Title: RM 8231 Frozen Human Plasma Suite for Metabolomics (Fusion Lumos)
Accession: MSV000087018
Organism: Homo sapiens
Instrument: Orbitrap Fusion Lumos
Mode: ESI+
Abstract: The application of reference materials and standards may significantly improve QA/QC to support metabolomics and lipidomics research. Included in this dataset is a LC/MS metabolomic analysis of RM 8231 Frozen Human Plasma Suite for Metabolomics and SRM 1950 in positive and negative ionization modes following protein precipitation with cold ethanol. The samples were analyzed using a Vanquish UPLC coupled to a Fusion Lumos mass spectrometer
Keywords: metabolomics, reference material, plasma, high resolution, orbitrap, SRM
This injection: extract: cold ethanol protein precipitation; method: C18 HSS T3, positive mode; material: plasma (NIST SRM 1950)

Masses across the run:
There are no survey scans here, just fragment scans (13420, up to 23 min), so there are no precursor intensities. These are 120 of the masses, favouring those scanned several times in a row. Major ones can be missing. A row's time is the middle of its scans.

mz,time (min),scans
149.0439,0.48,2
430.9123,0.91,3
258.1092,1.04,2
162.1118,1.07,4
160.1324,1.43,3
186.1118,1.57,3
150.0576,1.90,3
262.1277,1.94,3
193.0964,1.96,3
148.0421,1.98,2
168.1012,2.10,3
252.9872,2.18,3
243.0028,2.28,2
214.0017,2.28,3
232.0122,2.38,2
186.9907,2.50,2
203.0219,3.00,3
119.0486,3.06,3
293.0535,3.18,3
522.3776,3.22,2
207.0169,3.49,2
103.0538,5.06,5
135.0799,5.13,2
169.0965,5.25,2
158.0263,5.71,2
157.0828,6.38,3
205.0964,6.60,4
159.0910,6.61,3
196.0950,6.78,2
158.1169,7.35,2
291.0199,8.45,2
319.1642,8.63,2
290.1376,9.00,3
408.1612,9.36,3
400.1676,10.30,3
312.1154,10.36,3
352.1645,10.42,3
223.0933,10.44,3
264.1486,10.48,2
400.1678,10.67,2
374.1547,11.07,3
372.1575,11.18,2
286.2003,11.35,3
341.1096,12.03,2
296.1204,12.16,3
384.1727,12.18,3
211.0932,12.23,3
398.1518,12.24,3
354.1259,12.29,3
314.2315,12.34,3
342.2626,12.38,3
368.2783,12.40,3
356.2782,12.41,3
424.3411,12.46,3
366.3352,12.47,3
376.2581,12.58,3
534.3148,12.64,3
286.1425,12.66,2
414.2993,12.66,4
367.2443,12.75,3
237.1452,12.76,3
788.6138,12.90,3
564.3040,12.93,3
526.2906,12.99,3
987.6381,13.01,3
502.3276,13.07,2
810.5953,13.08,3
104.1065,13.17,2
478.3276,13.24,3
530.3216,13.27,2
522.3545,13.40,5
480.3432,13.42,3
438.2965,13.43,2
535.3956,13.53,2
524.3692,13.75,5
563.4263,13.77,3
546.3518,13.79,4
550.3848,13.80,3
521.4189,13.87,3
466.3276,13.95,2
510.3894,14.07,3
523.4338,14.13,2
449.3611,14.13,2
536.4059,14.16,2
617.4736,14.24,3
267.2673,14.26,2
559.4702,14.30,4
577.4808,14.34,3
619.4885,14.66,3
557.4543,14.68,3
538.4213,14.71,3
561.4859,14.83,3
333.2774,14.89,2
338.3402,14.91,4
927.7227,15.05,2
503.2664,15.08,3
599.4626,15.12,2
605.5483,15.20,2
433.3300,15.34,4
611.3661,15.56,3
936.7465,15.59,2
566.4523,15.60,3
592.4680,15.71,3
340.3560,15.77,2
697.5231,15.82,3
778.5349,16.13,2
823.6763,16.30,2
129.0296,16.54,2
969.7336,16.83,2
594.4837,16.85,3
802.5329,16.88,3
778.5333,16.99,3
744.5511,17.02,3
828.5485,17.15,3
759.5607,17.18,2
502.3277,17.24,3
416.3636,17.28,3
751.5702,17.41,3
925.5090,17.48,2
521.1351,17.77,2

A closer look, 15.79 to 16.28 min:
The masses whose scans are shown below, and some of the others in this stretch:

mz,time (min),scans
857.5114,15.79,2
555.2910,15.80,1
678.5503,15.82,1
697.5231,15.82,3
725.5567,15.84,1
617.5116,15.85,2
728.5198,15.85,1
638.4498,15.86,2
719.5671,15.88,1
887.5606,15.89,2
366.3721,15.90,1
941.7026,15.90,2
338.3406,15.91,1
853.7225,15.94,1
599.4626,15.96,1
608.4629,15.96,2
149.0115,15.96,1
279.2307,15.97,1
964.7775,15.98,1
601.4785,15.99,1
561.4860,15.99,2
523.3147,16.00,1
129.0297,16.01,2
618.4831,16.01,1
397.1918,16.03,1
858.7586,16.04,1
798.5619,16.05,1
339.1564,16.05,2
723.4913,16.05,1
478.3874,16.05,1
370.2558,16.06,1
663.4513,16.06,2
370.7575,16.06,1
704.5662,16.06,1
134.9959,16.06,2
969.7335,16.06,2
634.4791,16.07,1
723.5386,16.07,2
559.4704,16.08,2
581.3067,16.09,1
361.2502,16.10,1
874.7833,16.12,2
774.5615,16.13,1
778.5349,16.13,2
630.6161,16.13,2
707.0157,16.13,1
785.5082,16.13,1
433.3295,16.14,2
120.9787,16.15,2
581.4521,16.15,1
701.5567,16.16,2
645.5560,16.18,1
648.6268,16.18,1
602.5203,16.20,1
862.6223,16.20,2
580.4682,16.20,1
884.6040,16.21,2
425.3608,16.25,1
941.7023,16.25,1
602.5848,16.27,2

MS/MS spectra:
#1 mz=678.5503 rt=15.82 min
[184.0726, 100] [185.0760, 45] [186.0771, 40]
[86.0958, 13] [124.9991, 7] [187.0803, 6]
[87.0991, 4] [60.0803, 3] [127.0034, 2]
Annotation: Low-mass fragments fit 86.0958 C5H12N+. Tentative formulas, best first: C36H77N3O6P+ 0.09. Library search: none.

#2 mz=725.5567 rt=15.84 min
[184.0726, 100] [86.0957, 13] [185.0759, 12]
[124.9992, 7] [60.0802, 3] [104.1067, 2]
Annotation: Lipid SM 36:4;O2 (C41H77N2O6P, [M+H]+); chains and positions are not fixed.
Peak formulas, by exact mass:
86.0957 C5H12N+
124.9992 C2H6O4P+
184.0726 C5H15NO4P+

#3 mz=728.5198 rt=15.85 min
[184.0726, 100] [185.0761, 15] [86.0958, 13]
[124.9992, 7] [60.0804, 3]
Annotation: Lipid: PC 32:3 (C40H74NO8P, [M+H]+). Sum composition; the individual chains are not resolved.
Peak formulas, by exact mass:
86.0958 C5H12N+
124.9992 C2H6O4P+
184.0726 C5H15NO4P+

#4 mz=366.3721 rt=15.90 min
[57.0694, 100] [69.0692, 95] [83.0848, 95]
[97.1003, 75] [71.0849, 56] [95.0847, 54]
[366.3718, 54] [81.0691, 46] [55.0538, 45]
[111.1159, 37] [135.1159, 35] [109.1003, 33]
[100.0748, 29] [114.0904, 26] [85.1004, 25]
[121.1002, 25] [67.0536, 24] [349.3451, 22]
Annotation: Likely formula C24H47NO ([M+H]+, ion C24H48NO+). Class: Fatty Acyls.
Peak formulas, by exact mass:
55.0538 C4H7+
57.0694 C4H9+
67.0536 C5H7+
69.0692 C5H9+
71.0849 C5H11+
81.0691 C6H9+
83.0848 C6H11+
85.1004 C6H13+
95.0847 C7H11+
97.1003 C7H13+
100.0748 C5H10NO+
109.1003 C8H13+
111.1159 C8H15+
114.0904 C6H12NO+
121.1002 C9H13+
135.1159 C10H15+
349.3451 C24H45O+ (NH3 lost)
366.3718 precursor

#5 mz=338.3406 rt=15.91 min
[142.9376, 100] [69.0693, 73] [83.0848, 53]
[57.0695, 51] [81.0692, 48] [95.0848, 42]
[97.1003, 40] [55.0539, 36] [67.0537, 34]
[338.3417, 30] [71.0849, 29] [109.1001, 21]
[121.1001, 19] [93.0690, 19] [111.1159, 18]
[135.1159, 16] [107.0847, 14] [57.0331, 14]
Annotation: A weak lead: FA 22:1 amide, C22H43NO, [M+H]+.
Peak formulas, by exact mass:
55.0539 C4H7+
57.0331 C3H5O+
57.0695 C4H9+
67.0537 C5H7+
69.0693 C5H9+
71.0849 C5H11+
81.0692 C6H9+
83.0848 C6H11+
93.0690 C7H9+
95.0848 C7H11+
97.1003 C7H13+
107.0847 C8H11+
109.1001 C8H13+
111.1159 C8H15+
121.1001 C9H13+
135.1159 C10H15+
338.3417 precursor

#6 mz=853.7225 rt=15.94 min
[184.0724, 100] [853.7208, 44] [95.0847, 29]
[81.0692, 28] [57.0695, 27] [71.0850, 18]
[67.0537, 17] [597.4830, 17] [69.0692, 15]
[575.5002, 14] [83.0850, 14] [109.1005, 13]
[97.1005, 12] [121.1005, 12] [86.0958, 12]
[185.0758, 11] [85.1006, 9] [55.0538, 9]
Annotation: Low-mass fragments fit 121.1005 C9H13+, 109.1005 C8H13+, 97.1005 C7H13+, 95.0847 C7H11+, 86.0958 C5H12N+, 85.1006 C6H13+, 83.0850 C6H11+, 81.0692 C6H9+, 71.0850 C5H11+, 69.0692 C5H9+, 67.0537 C5H7+, 57.0695 C4H9+, 55.0538 C4H7+. Formula: undetermined. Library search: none.

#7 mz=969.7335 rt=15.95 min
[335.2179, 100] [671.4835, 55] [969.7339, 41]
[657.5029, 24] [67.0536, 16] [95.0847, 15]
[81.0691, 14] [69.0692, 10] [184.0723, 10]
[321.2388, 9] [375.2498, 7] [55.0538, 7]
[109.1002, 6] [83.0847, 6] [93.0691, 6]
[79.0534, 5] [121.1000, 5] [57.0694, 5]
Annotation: Ion formula probably C57H102NaO10+.
Peak formulas, by exact mass:
55.0538 C4H7+
57.0694 C4H9+
67.0536 C5H7+
69.0692 C5H9+
79.0534 C6H7+
81.0691 C6H9+
83.0847 C6H11+
93.0691 C7H9+
95.0847 C7H11+
109.1002 C8H13+
121.1000 C9H13+
321.2388 C18H34NaO3+
335.2179 C18H32NaO4+
375.2498 C23H35O4+
969.7339 precursor

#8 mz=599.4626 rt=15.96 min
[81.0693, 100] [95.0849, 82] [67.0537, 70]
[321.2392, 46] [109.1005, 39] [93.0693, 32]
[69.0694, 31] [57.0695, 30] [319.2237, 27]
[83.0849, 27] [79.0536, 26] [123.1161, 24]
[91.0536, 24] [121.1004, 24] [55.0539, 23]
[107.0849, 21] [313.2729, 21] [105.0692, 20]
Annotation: Ion formula probably C36H64NaO5+.
Peak formulas, by exact mass:
55.0539 C4H7+
57.0695 C4H9+
67.0537 C5H7+
69.0694 C5H9+
79.0536 C6H7+
81.0693 C6H9+
83.0849 C6H11+
91.0536 C7H7+
93.0693 C7H9+
95.0849 C7H11+
105.0692 C8H9+
107.0849 C8H11+
109.1005 C8H13+
121.1004 C9H13+
123.1161 C9H15+
319.2237 C20H31O3+
321.2392 C20H33O3+

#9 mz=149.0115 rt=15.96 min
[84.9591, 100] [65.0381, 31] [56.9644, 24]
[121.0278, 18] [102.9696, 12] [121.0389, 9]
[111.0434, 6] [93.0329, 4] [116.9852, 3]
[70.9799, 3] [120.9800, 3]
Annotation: Reads as calcium adduct ion (CaC3H9O4+). A better scan would help confirm this.

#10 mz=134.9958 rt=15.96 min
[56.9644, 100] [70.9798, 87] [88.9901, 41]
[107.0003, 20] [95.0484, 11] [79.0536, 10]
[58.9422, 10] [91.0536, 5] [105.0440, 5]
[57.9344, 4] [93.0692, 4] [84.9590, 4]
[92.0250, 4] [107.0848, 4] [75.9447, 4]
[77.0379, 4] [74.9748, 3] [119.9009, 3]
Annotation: Reads as calcium adduct ion (CaC2H7O4+).

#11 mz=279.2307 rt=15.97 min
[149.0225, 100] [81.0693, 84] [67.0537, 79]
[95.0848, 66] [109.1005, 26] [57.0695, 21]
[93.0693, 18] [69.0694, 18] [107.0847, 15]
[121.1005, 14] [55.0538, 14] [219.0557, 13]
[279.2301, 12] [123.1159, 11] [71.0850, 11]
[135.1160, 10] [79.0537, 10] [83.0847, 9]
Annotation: The ion is C18H31O2+. Class: Fatty Acyls.
Peak formulas, by exact mass:
55.0538 C4H7+
57.0695 C4H9+
67.0537 C5H7+
69.0694 C5H9+
71.0850 C5H11+
79.0537 C6H7+
81.0693 C6H9+
83.0847 C6H11+
93.0693 C7H9+
95.0848 C7H11+
107.0847 C8H11+
109.1005 C8H13+
121.1005 C9H13+
123.1159 C9H15+
135.1160 C10H15+
279.2301 precursor

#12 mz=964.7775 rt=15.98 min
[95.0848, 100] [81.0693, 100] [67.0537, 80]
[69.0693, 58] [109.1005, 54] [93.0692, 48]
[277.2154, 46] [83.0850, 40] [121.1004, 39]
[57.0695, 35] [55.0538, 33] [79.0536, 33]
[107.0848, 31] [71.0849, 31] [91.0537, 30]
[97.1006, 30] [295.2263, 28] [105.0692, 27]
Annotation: Ion formula probably C57H106NO10+.
Peak formulas, by exact mass:
55.0538 C4H7+
57.0695 C4H9+
67.0537 C5H7+
69.0693 C5H9+
71.0849 C5H11+
79.0536 C6H7+
81.0693 C6H9+
83.0850 C6H11+
91.0537 C7H7+
93.0692 C7H9+
95.0848 C7H11+
97.1006 C7H13+
105.0692 C8H9+
107.0848 C8H11+
109.1005 C8H13+
121.1004 C9H13+
295.2263 C21H29N+•

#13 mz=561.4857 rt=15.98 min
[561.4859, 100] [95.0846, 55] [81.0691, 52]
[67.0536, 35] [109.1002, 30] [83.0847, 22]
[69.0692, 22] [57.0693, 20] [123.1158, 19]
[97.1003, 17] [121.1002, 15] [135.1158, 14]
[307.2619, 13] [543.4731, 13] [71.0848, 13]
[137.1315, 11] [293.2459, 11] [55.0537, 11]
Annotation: The ion is C36H65O4+.
Peak formulas, by exact mass:
55.0537 C4H7+
57.0693 C4H9+
67.0536 C5H7+
69.0692 C5H9+
71.0848 C5H11+
81.0691 C6H9+
83.0847 C6H11+
95.0846 C7H11+
97.1003 C7H13+
109.1002 C8H13+
121.1002 C9H13+
123.1158 C9H15+
135.1158 C10H15+
137.1315 C10H17+
293.2459 C19H33O2+
307.2619 C20H35O2+
543.4731 C36H63O3+ (H2O lost)
561.4859 precursor
Structure candidates for C36H66O5 [M+H-H2O]+, most likely first:
CCCCCCC(O)CC=CCCCCCCCC(=O)OC(=O)CCCCCCCC=CCC(O)CCCCCC, p=0.04
CCCCCC=CCC(CCCCCCCCC(=O)O)OC(CC=CCCCCC)CCCCCCCCC(=O)O, p=0.04
CCCCCCC(CC=CCCCCCCCC(=O)O)OC(CC=CCCCCCCCC(=O)O)CCCCCC, p=0.04
CCCCCCC(O)CC=CCCCCCCCC(=O)OC(CC=CCCCCCCCC(=O)O)CCCCCC, p=0.03
not listed, p=0.85

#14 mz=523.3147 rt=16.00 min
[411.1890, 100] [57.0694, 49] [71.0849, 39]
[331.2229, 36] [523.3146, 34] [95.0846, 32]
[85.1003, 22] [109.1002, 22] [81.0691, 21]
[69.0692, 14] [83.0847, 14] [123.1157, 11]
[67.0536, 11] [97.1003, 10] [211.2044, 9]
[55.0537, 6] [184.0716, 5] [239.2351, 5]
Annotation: Low-mass fragments fit 123.1157 C9H15+, 109.1002 C8H13+, 97.1003 C7H13+, 95.0846 C7H11+, 85.1003 C6H13+, 83.0847 C6H11+, 81.0691 C6H9+, 71.0849 C5H11+, 69.0692 C5H9+, 67.0536 C5H7+, 57.0694 C4H9+, 55.0537 C4H7+. Tentative formulas, best first: C31H43N2O5+ 0.49. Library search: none.

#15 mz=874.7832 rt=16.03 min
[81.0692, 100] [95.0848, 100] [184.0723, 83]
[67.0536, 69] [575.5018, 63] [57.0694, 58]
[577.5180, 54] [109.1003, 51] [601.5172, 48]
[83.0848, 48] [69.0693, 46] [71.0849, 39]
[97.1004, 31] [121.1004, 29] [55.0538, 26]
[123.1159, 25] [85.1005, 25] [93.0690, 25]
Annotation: Formula only (level 4): ion C55H104NO6+; adduct uncertain.
Peak formulas, by exact mass:
55.0538 C4H7+
57.0694 C4H9+
67.0536 C5H7+
69.0693 C5H9+
71.0849 C5H11+
81.0692 C6H9+
83.0848 C6H11+
85.1005 C6H13+
93.0690 C7H9+
95.0848 C7H11+
97.1004 C7H13+
109.1003 C8H13+
121.1004 C9H13+
123.1159 C9H15+
601.5172 C39H69O4+

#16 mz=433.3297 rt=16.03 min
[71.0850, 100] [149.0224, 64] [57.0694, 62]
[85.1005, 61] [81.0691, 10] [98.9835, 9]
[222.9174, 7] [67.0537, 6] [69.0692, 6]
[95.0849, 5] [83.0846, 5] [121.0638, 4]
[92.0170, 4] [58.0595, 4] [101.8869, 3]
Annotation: The ion is C27H45O4+. Class: Benzene and substituted derivatives.
Peak formulas, by exact mass:
57.0694 C4H9+
67.0537 C5H7+
69.0692 C5H9+
71.0850 C5H11+
81.0691 C6H9+
83.0846 C6H11+
85.1005 C6H13+
95.0849 C7H11+
121.0638 C8H9O+
149.0224 C8H5O3+

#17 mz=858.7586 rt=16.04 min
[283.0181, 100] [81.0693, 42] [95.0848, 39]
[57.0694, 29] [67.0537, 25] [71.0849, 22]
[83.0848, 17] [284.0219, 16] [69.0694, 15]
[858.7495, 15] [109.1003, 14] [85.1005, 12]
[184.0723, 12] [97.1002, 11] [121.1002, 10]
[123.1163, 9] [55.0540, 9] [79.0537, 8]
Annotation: Ion formula probably C55H101O6+. The selected precursor is its M+1 isotope peak.

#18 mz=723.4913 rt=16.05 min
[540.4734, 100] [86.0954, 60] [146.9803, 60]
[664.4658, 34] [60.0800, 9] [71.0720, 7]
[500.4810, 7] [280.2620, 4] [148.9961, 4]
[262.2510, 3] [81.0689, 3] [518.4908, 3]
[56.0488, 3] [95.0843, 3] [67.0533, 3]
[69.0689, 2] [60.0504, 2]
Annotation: Low-mass fragments fit 86.0954 C5H12N+, 60.0800 C3H10N+. Formula: undetermined. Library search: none.

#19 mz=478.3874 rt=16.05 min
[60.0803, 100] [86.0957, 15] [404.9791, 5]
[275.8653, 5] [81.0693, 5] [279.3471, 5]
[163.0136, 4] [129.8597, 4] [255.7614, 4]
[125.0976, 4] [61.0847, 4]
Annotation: Tentative formulas, best first: C29H52NO4+ 0.67. If C29H52NO4+: fragments: 86.0957 C5H12N+, 81.0693 C6H9+, 60.0803 C3H10N+. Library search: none.

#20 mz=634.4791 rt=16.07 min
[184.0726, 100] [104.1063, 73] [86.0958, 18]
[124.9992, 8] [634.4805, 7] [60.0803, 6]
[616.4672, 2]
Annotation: Likely formula C34H68NO7P ([M+H]+, ion C34H69NO7P+). Class: Glycerophospholipids.
Peak formulas, by exact mass:
60.0803 C3H10N+
86.0958 C5H12N+
104.1063 C5H14NO+
124.9992 C2H6O4P+
184.0726 C5H15NO4P+
634.4805 precursor

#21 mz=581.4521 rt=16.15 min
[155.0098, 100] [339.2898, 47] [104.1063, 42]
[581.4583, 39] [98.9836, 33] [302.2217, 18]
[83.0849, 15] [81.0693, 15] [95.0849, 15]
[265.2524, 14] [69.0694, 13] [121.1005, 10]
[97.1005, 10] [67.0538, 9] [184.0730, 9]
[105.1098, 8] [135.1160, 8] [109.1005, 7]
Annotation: Ion formula probably C36H62NaO4+. Another ion of the same compound would help confirm this.
Peak formulas, by exact mass:
67.0538 C5H7+
69.0694 C5H9+
81.0693 C6H9+
83.0849 C6H11+
95.0849 C7H11+
97.1005 C7H13+
109.1005 C8H13+
121.1005 C9H13+
135.1160 C10H15+
302.2217 C20H30O2+•

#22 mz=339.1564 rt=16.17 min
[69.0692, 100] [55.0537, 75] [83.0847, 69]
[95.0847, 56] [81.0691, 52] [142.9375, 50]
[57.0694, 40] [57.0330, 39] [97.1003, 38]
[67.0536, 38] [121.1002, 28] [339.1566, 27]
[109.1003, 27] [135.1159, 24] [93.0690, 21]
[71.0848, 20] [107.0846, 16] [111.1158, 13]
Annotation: Low-mass fragments fit 135.1159 C10H15+, 121.1002 C9H13+, 111.1158 C8H15+, 109.1003 C8H13+, 107.0846 C8H11+, 97.1003 C7H13+, 95.0847 C7H11+, 93.0690 C7H9+, 83.0847 C6H11+, 81.0691 C6H9+, 71.0848 C5H11+, 69.0692 C5H9+, 67.0536 C5H7+, 57.0694 C4H9+, 57.0330 C3H5O+, 55.0537 C4H7+. Formula: undetermined. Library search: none.

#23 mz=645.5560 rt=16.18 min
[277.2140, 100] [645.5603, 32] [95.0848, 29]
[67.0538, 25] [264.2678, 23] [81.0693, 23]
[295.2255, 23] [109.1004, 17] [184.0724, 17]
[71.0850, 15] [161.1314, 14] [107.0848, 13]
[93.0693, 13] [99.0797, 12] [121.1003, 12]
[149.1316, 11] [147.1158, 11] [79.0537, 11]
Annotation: Low-mass fragments fit 161.1314 C12H17+, 149.1316 C11H17+, 147.1158 C11H15+, 121.1003 C9H13+, 109.1004 C8H13+, 107.0848 C8H11+, 99.0797 C6H11O+, 95.0848 C7H11+, 93.0693 C7H9+, 81.0693 C6H9+, 79.0537 C6H7+, 71.0850 C5H11+, 67.0538 C5H7+. Tentative formulas, best first: C38H78O5P+ 0.20; C40H73N2O4+ 0.16. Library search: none.

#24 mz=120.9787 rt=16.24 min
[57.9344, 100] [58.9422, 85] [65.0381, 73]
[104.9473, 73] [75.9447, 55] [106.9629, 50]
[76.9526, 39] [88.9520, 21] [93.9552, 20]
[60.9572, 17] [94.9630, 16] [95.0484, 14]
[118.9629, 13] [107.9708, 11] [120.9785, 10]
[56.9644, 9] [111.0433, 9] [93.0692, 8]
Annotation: Reads as inorganic or metal-containing ion.

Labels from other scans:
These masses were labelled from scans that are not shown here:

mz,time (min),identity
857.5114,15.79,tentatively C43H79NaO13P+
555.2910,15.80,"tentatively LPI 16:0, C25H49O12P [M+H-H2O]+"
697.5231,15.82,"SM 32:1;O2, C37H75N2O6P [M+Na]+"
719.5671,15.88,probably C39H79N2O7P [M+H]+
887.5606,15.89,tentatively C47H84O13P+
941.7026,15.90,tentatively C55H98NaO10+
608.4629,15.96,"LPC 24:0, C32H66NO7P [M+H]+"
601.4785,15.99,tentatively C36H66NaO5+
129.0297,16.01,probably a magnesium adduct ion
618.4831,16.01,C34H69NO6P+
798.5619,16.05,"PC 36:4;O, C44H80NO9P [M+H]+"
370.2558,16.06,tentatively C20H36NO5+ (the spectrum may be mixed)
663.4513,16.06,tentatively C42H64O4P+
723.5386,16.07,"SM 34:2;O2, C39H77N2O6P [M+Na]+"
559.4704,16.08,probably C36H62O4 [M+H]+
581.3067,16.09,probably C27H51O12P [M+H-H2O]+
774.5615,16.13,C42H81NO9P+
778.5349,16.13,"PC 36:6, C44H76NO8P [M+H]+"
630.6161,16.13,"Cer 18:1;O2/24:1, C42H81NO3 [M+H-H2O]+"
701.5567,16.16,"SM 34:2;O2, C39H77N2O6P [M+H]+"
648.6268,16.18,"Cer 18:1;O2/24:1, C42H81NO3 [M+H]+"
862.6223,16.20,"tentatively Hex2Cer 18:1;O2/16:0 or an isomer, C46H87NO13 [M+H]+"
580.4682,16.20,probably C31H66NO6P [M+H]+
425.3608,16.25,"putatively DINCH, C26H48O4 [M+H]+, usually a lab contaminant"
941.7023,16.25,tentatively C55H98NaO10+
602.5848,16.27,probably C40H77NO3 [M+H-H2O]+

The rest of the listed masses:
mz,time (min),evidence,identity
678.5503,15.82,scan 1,not assigned
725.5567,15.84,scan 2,"SM 36:4;O2, C41H77N2O6P [M+H]+"
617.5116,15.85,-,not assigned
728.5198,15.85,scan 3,"PC 32:3, C40H74NO8P [M+H]+"
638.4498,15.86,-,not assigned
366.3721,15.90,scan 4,probably C24H47NO [M+H]+
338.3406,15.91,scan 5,"tentatively FA 22:1 amide, C22H43NO [M+H]+, usually a lab contaminant"
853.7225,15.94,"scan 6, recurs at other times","not assigned (perhaps background, or a peak's tail)"
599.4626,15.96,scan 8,tentatively C36H64NaO5+
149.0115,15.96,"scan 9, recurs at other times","probably a calcium adduct ion (perhaps background, or a peak's tail)"
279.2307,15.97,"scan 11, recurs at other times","C18H31O2+ (perhaps background, or a peak's tail)"
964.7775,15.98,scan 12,tentatively C57H106NO10+
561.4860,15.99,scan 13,C36H65O4+
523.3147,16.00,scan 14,not assigned
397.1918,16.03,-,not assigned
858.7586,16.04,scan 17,perhaps an isotope peak of C55H101O6+
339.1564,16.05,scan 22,not assigned
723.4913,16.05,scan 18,not assigned
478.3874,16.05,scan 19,not assigned
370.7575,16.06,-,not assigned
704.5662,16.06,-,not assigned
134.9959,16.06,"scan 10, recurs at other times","probably a calcium adduct ion (perhaps background, or a peak's tail)"
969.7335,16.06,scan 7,tentatively C57H102NaO10+
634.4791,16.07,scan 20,probably C34H68NO7P [M+H]+
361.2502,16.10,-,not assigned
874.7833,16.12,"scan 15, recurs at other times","C55H104NO6+ (perhaps background, or a peak's tail)"
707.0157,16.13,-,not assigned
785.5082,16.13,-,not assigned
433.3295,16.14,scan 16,C27H45O4+
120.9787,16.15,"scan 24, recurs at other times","probably an inorganic or metal-containing ion (perhaps background, or a peak's tail)"
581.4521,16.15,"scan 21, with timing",probably [M+Na]+ of the molecule that gives 559.4704 (C36H62O4)
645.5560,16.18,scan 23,not assigned
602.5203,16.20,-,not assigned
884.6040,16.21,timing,probably [M+Na]+ of the molecule that gives 862.6223 (tentatively Hex2Cer 18:1;O2/16:0 or an isomer)

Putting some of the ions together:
- At 16.08 min, 2 masses probably come from one molecule, C36H62O4: 559.4704 [M+H]+ and 581.4521 [M+Na]+.
- At 16.20 min, 2 masses probably come from one molecule, tentatively Hex2Cer 18:1;O2/16:0 or an isomer (C46H87NO13): 862.6223 [M+H]+ and 884.6040 [M+Na]+.